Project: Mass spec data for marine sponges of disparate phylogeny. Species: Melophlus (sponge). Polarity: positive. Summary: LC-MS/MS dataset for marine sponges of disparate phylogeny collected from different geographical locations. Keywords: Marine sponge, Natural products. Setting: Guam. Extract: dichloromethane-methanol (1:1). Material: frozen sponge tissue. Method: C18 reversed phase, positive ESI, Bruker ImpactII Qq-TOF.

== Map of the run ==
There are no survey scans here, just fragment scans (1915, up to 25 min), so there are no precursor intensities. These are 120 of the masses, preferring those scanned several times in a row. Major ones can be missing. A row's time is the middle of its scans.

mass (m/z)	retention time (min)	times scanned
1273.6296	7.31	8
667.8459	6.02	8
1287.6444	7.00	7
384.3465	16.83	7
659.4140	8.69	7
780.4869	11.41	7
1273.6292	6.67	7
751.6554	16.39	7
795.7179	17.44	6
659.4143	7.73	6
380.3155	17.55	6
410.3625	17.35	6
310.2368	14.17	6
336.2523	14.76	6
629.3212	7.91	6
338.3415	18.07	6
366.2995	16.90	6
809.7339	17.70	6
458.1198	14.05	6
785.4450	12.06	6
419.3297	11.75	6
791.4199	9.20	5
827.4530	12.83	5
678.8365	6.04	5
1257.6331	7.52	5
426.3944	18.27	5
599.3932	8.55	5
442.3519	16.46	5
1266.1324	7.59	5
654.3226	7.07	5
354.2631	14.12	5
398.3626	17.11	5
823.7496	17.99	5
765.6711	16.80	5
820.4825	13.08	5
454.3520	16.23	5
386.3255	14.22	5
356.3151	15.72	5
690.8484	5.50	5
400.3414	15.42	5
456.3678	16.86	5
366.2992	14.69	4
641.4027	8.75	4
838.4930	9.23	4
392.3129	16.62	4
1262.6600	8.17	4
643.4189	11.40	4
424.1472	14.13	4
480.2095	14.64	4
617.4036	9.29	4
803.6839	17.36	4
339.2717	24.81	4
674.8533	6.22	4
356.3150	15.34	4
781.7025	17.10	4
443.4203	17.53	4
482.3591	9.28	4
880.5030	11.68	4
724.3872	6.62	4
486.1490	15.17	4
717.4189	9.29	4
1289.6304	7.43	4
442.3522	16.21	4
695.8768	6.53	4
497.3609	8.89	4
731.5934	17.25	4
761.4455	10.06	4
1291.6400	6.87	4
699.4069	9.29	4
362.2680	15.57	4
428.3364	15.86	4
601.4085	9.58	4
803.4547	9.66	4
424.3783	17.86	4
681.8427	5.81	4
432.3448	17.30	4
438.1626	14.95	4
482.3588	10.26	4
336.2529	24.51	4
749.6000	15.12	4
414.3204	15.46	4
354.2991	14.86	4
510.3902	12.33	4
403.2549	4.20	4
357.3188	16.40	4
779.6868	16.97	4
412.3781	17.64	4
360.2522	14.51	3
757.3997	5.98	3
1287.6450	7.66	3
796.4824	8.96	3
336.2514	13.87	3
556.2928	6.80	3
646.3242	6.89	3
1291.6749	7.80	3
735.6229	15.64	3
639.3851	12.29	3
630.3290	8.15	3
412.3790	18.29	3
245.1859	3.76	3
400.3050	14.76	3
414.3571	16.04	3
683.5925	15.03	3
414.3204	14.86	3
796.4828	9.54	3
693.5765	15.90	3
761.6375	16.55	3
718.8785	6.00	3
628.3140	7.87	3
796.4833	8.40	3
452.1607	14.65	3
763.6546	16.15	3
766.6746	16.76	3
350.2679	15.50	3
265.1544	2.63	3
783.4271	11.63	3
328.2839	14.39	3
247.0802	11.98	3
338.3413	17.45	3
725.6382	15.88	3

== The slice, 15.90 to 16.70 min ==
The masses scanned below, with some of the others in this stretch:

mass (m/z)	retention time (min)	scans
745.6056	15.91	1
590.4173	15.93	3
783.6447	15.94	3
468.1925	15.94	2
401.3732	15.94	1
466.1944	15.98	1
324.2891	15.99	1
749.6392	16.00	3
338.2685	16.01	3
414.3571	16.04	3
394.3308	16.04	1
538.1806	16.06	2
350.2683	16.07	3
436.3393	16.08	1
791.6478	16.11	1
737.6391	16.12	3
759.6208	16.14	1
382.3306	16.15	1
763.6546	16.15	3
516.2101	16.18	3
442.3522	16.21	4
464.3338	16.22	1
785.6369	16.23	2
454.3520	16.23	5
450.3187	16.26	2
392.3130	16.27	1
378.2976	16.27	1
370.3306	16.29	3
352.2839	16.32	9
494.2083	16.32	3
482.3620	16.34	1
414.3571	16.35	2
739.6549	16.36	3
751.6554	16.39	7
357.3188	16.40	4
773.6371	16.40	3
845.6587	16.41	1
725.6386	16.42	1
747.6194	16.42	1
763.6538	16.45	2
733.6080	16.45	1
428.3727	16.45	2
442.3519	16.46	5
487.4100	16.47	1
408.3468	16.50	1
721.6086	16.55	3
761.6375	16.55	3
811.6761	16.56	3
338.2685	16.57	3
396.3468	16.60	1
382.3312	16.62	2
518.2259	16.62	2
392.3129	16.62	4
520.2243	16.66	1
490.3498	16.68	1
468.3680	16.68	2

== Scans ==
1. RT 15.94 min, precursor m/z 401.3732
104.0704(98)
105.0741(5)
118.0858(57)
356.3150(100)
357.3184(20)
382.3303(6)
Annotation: Ion formula probably C23H49N2O3+.
Fragment ions:
  356.3150 C21H42NO3+ loss of C2H7N
  118.0858 C5H12NO2+
  104.0704 C4H10NO2+

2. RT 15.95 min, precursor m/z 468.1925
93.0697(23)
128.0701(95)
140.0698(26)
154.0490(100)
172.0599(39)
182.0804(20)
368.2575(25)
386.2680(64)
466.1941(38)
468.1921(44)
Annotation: By mass alone: 93.0697 C7H9+. No formula scored well. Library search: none.

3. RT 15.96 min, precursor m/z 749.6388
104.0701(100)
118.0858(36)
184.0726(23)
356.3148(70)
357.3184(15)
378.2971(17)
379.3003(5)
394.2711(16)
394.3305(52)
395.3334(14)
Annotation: By mass alone: 118.0858 C5H12NO2+, 104.0701 C4H10NO2+. No formula scored well. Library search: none.

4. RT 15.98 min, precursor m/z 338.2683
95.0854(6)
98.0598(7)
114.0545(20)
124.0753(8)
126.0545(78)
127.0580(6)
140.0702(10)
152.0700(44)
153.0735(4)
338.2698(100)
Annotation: [M+H]+ of C20H35NO3; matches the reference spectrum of CCCCCCCCCCCCCC(=O)c1c(O)c(C)n(C)c1O. Chain, branch and double-bond positions are not determined.
Fragment ions:
  338.2698 C20H36NO3+ precursor
  152.0700 C8H10NO2+
  140.0702 C7H10NO2+
  126.0545 C6H8NO2+
  124.0753 C7H10NO+
  114.0545 C5H8NO2+
  98.0598 C5H8NO+
  95.0854 C7H11+

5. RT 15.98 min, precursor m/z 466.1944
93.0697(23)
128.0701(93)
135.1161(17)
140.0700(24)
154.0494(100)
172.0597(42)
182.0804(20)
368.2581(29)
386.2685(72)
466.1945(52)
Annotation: By mass alone: 154.0494 C7H8NO3+, 135.1161 C10H15+, 93.0697 C7H9+. No formula scored well. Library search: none.

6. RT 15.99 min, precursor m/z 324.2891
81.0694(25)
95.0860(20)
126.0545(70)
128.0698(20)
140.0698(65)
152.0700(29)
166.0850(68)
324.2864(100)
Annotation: The ion is C20H38NO2+.
Fragment ions:
  324.2864 C20H38NO2+ precursor
  140.0698 C7H10NO2+
  128.0698 C6H10NO2+
  126.0545 C6H8NO2+
  95.0860 C7H11+
  81.0694 C6H9+

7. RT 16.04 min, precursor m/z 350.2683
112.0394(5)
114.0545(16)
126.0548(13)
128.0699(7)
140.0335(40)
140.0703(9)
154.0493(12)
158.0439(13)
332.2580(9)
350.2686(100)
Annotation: Ion C21H36NO3+, likely [M+H]+ of C21H35NO3; structure open.
Fragment ions:
  350.2686 C21H36NO3+ precursor
  332.2580 C21H34NO2+ loss of H2O
  154.0493 C7H8NO3+
  140.0703 C7H10NO2+
  140.0335 C6H6NO3+
  128.0699 C6H10NO2+
  126.0548 C6H8NO2+
  114.0545 C5H8NO2+
  112.0394 C5H6NO2+
Candidates for C21H35NO3 [M+H]+, with the chance of each:
  CCCCCCC=CCCCCCCCC(O)=C1C(=O)CN(C)C1=O (in silico) 10%
  other 90%

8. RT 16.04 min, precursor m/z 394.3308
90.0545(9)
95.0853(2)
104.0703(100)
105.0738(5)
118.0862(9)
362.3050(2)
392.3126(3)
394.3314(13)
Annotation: Ion formula probably C24H44NO3+. Likely class: Carboxylic acids and derivatives.
Fragment ions:
  394.3314 C24H44NO3+ precursor
  118.0862 C5H12NO2+
  104.0703 C4H10NO2+
  90.0545 C3H8NO2+

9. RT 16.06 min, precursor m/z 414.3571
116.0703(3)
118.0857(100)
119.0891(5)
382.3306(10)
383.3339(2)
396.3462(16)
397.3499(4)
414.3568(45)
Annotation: The ion is C24H48NO4+.
Fragment ions:
  414.3568 C24H48NO4+ precursor
  396.3462 C24H46NO3+ loss of H2O
  382.3306 C23H44NO3+ loss of CH4O
  118.0857 C5H12NO2+

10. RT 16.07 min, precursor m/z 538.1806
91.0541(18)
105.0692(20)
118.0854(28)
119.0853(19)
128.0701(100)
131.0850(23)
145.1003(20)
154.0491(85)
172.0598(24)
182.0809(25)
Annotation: By mass alone: 145.1003 C11H13+, 131.0850 C10H11+, 119.0853 C9H11+, 118.0854 C5H12NO2+, 105.0692 C8H9+, 91.0541 C7H7+. Possible markers: 91.0541 (benzyl or tropylium). Formula candidates: C27H28N3O9+, score 0.25. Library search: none.

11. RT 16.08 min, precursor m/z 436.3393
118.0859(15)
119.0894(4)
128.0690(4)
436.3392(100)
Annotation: Ion C24H47NNaO4+, likely [M+Na]+ of C24H47NO4; structure open. This ion alone may not settle the call.
Fragment ions:
  436.3392 C24H47NNaO4+ precursor
  118.0859 C5H12NO2+

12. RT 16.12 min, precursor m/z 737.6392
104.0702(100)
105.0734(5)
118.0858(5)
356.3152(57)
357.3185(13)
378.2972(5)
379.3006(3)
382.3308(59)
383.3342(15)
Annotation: By mass alone: 118.0858 C5H12NO2+, 104.0702 C4H10NO2+. No formula scored well. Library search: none.

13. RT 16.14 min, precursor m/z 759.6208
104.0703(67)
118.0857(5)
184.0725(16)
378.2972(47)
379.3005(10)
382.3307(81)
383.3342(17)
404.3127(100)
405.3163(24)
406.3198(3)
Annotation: By mass alone: 118.0857 C5H12NO2+, 104.0703 C4H10NO2+. No formula scored well. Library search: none.

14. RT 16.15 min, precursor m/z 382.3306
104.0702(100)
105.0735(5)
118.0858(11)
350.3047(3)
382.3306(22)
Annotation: The ion is C23H44NO3+.
Fragment ions:
  382.3306 C23H44NO3+ precursor
  118.0858 C5H12NO2+
  104.0702 C4H10NO2+

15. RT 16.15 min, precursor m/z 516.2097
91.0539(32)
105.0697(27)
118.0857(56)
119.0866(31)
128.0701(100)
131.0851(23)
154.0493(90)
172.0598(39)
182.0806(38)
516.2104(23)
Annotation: By mass alone: 131.0851 C10H11+, 118.0857 C5H12NO2+, 105.0697 C8H9+, 91.0539 C7H7+. Possible markers: 91.0539 (benzyl or tropylium). No formula scored well. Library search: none.

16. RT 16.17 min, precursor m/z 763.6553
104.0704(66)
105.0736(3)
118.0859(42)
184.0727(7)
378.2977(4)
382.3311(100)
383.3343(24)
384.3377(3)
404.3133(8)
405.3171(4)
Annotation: Ion formula probably C46H87N2O6+.
Fragment ions:
  404.3133 C25H42NO3+
  382.3311 C23H44NO3+
  118.0859 C5H12NO2+
  104.0704 C4H10NO2+

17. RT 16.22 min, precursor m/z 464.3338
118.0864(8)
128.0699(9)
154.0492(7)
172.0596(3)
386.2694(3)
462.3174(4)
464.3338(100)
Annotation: Ion C25H47NNaO5+, likely [M+Na]+ of C25H47NO5; structure open. This ion alone may not settle the call.
Fragment ions:
  464.3338 C25H47NNaO5+ precursor
  172.0596 C7H10NO4+
  154.0492 C7H8NO3+
  128.0699 C6H10NO2+
  118.0864 C5H12NO2+

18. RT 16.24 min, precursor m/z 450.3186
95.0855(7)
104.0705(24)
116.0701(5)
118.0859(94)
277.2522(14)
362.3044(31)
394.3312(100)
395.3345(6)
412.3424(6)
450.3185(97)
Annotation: Ion formula probably C24H45NNaO5+. This ion alone may not settle the call.
Fragment ions:
  450.3185 C24H45NNaO5+ precursor
  362.3044 C23H40NO2+
  277.2522 C19H33O+
  118.0859 C5H12NO2+
  116.0701 C5H10NO2+
  104.0705 C4H10NO2+
  95.0855 C7H11+

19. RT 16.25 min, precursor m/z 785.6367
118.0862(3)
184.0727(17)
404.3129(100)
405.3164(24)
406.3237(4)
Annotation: Ion formula probably C46H86N2NaO6+. This ion alone may not settle the call.

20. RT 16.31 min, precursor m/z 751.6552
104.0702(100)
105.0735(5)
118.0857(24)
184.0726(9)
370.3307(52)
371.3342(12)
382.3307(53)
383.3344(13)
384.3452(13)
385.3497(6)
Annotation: By mass alone: 118.0857 C5H12NO2+, 104.0702 C4H10NO2+. No formula scored well. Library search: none.

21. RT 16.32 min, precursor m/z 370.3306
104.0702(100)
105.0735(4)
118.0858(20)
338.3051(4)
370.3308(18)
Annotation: The ion is C22H44NO3+.
Fragment ions:
  370.3308 C22H44NO3+ precursor
  118.0858 C5H12NO2+
  104.0702 C4H10NO2+

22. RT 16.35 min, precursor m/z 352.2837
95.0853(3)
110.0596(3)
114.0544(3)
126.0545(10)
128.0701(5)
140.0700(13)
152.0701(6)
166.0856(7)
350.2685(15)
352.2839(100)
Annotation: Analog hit: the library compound | CCCCCCCCCCCCCCCC(=O)c1c(O)c(C)n(C)c1O | [M+H]+ | delta -14.0157 | -CH2. Ion C21H38NO3+, neutral C21H37NO3. Likely change: one CH2 fewer (demethylated form or lower homolog). The formula is firmer than the structure.
Fragment ions:
  352.2839 C21H38NO3+ precursor
  166.0856 C9H12NO2+
  152.0701 C8H10NO2+
  140.0700 C7H10NO2+
  128.0701 C6H10NO2+
  126.0545 C6H8NO2+
  114.0544 C5H8NO2+
  110.0596 C6H8NO+
  95.0853 C7H11+

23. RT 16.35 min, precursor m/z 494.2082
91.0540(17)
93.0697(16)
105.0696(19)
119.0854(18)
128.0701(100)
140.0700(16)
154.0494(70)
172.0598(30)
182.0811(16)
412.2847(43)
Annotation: By mass alone: 119.0854 C9H11+, 105.0696 C8H9+, 93.0697 C7H9+, 91.0540 C7H7+. Possible markers: 91.0540 (benzyl or tropylium). No formula scored well. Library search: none.

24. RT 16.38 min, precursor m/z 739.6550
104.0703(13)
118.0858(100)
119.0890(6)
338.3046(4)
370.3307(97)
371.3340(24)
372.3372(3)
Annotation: The ion is C44H87N2O6+. A better scan would help confirm this.
Fragment ions:
  370.3307 C22H44NO3+
  338.3046 C21H40NO2+
  118.0858 C5H12NO2+
  104.0703 C4H10NO2+

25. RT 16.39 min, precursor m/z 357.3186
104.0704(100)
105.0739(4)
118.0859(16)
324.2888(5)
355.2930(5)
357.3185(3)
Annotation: By mass alone: 118.0859 C5H12NO2+, 104.0704 C4H10NO2+. No formula scored well. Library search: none.

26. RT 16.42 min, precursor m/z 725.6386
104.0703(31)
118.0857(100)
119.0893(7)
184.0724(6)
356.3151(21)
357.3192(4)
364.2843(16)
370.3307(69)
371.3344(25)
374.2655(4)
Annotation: By mass alone: 118.0857 C5H12NO2+, 104.0703 C4H10NO2+. Formula candidates: C43H85N2O6+, score 0.22. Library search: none.

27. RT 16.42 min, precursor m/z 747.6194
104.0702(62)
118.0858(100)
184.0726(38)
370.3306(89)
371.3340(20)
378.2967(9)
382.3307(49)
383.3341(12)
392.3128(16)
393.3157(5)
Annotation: By mass alone: 118.0858 C5H12NO2+, 104.0702 C4H10NO2+. No formula scored well. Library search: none.

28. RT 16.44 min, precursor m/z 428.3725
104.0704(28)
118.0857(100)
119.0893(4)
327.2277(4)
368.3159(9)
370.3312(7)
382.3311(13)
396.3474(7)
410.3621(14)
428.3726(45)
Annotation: The ion is C25H50NO4+.
Fragment ions:
  428.3726 C25H50NO4+ precursor
  410.3621 C25H48NO3+ loss of H2O
  396.3474 C24H46NO3+ loss of CH4O
  382.3311 C23H44NO3+ loss of C2H6O
  370.3312 C22H44NO3+ loss of C3H6O
  368.3159 C22H42NO3+ loss of C3H8O
  118.0857 C5H12NO2+
  104.0704 C4H10NO2+

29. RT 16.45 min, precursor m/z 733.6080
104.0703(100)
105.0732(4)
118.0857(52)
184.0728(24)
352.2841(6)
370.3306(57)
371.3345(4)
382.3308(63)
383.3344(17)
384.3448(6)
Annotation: By mass alone: 118.0857 C5H12NO2+, 104.0703 C4H10NO2+. No formula scored well. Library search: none.

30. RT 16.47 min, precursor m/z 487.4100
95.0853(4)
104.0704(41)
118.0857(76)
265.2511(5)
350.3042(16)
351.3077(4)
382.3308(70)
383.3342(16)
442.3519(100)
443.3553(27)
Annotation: Ion formula probably C27H55N2O5+.
Fragment ions:
  442.3519 C25H48NO5+ loss of C2H7N
  382.3308 C23H44NO3+
  265.2511 C18H33O+
  118.0857 C5H12NO2+
  104.0704 C4H10NO2+
  95.0853 C7H11+

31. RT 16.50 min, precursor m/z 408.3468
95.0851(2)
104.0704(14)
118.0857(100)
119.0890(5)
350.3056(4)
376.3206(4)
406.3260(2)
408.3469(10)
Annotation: Ion C25H46NO3+, likely [M+H]+ of C25H45NO3; structure open.
Fragment ions:
  408.3469 C25H46NO3+ precursor
  376.3206 C24H42NO2+ loss of CH4O
  118.0857 C5H12NO2+
  104.0704 C4H10NO2+

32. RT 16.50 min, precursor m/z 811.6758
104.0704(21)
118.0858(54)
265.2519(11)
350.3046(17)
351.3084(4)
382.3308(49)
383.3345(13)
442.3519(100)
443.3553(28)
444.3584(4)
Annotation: By mass alone: 118.0858 C5H12NO2+, 104.0704 C4H10NO2+. No formula scored well. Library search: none.

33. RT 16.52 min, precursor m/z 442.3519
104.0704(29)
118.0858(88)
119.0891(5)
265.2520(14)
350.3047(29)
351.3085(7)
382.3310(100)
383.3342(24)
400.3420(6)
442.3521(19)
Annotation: Ion C25H48NO5+, likely [M+H]+ of C25H47NO5; structure open.
Fragment ions:
  442.3521 C25H48NO5+ precursor
  400.3420 C23H46NO4+ loss of C2H2O
  382.3310 C23H44NO3+ loss of C2H4O2
  350.3047 C22H40NO2+ loss of C3H8O3
  265.2520 C18H33O+
  118.0858 C5H12NO2+
  104.0704 C4H10NO2+

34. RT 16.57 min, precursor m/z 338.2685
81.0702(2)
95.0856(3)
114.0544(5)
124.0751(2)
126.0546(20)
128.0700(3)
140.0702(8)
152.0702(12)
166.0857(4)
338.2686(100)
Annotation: Level 2: C20H35NO3 | [M+H]+ | CCCCCCCCCCCCCC(=O)c1c(O)c(C)n(C)c1O Branching and double-bond position are not determined by this spectrum.
Fragment ions:
  338.2686 C20H36NO3+ precursor
  166.0857 C9H12NO2+
  152.0702 C8H10NO2+
  140.0702 C7H10NO2+
  128.0700 C6H10NO2+
  126.0546 C6H8NO2+
  124.0751 C7H10NO+
  114.0544 C5H8NO2+
  95.0856 C7H11+
  81.0702 C6H9+

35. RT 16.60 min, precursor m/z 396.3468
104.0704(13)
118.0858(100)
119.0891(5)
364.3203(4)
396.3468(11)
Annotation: Ion C24H46NO3+, likely [M+H]+ of C24H45NO3; structure open.
Fragment ions:
  396.3468 C24H46NO3+ precursor
  364.3203 C23H42NO2+ loss of CH4O
  118.0858 C5H12NO2+
  104.0704 C4H10NO2+

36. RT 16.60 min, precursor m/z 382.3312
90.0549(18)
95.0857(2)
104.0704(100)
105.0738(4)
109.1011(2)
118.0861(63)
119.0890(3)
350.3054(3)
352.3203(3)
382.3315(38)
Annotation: The ion is C23H44NO3+.
Fragment ions:
  382.3315 C23H44NO3+ precursor
  118.0861 C5H12NO2+
  104.0704 C4H10NO2+
  90.0549 C3H8NO2+

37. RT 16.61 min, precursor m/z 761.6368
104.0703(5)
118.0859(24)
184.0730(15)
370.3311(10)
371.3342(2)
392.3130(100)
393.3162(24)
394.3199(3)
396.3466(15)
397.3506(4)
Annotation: Ion formula probably C44H86N2NaO6+.
Fragment ions:
  396.3466 C24H46NO3+
  370.3311 C22H44NO3+
  118.0859 C5H12NO2+
  104.0703 C4H10NO2+

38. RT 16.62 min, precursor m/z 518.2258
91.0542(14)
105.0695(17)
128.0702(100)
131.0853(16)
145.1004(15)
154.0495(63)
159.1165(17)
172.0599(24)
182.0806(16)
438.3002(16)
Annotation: By mass alone: 159.1165 C12H15+, 154.0495 C7H8NO3+, 145.1004 C11H13+, 131.0853 C10H11+, 128.0702 C6H10NO2+, 105.0695 C8H9+, 91.0542 C7H7+. Formula candidates: C20H40NO12S+, score 0.35; C29H32N3O6+, score 0.09. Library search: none.

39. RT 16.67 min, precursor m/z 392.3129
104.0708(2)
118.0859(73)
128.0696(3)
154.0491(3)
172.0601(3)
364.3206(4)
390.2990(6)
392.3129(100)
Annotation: Ion formula probably C22H43NNaO3+. This ion alone may not settle the call.
Fragment ions:
  392.3129 C22H43NNaO3+ precursor
  118.0859 C5H12NO2+

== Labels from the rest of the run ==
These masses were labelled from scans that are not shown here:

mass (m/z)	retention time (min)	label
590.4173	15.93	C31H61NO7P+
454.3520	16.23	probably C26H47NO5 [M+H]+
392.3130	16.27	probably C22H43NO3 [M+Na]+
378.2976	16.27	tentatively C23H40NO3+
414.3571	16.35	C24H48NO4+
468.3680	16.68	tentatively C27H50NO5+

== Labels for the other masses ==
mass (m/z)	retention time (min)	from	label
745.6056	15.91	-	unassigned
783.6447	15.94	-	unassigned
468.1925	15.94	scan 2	unassigned
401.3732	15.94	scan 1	tentatively C23H49N2O3+
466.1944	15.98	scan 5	unassigned
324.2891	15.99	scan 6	C20H38NO2+
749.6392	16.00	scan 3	unassigned
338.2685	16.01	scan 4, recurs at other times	putatively CCCCCCCCCCCCCC(=O)c1c(O)c(C)n(C)c1O or an isomer, C20H35NO3 [M+H]+ (perhaps background, or a peak's tail)
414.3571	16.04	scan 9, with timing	probably [M+H]+ of the molecule that gives 436.3393 (C24H47NO4)
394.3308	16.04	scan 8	tentatively C24H44NO3+
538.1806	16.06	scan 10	unassigned
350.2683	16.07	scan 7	probably C21H35NO3 [M+H]+
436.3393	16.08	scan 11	probably C24H47NO4 [M+Na]+
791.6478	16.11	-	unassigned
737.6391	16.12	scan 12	unassigned
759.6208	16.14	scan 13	unassigned
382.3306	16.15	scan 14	C23H44NO3+
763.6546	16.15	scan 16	tentatively C46H87N2O6+
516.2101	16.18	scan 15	unassigned
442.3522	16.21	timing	probably [M+H]+ of the molecule that gives 464.3338 (C25H47NO5)
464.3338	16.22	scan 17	probably C25H47NO5 [M+Na]+
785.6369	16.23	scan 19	tentatively C46H86N2NaO6+
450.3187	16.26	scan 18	tentatively C24H45NNaO5+
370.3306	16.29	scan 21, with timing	probably [M+H]+ of the molecule that gives 392.3130 (C22H43NO3)
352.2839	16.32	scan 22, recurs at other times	probably C21H37NO3 [M+H]+ (perhaps background, or a peak's tail)
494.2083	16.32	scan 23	unassigned
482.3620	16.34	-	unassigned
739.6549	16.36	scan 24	probably C44H87N2O6+
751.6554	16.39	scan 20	unassigned
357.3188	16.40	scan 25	unassigned
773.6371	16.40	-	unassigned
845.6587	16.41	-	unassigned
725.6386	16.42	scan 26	unassigned
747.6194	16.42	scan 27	unassigned
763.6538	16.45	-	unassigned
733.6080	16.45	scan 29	unassigned
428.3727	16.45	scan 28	C25H50NO4+
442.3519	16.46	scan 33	probably C25H47NO5 [M+H]+
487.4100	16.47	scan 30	tentatively C27H55N2O5+
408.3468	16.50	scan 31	probably C25H45NO3 [M+H]+
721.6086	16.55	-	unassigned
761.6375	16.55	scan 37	tentatively C44H86N2NaO6+
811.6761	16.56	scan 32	unassigned
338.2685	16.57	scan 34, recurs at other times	putatively CCCCCCCCCCCCCC(=O)c1c(O)c(C)n(C)c1O or an isomer, C20H35NO3 [M+H]+ (perhaps background, or a peak's tail)
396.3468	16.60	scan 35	probably C24H45NO3 [M+H]+
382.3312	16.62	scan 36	C23H44NO3+
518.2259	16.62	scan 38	unassigned
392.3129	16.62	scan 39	tentatively C22H43NNaO3+
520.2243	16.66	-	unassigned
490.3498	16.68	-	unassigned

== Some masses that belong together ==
- At 16.08 min, 2 masses probably come from one molecule, C24H47NO4: 436.3393 [M+Na]+ and 414.3571 [M+H]+.
- At 16.22 min, 2 masses probably come from one molecule, C25H47NO5: 464.3338 [M+Na]+ and 442.3522 [M+H]+.
- At 16.27 min, 2 masses probably come from one molecule, C22H43NO3: 392.3130 [M+Na]+ and 370.3306 [M+H]+.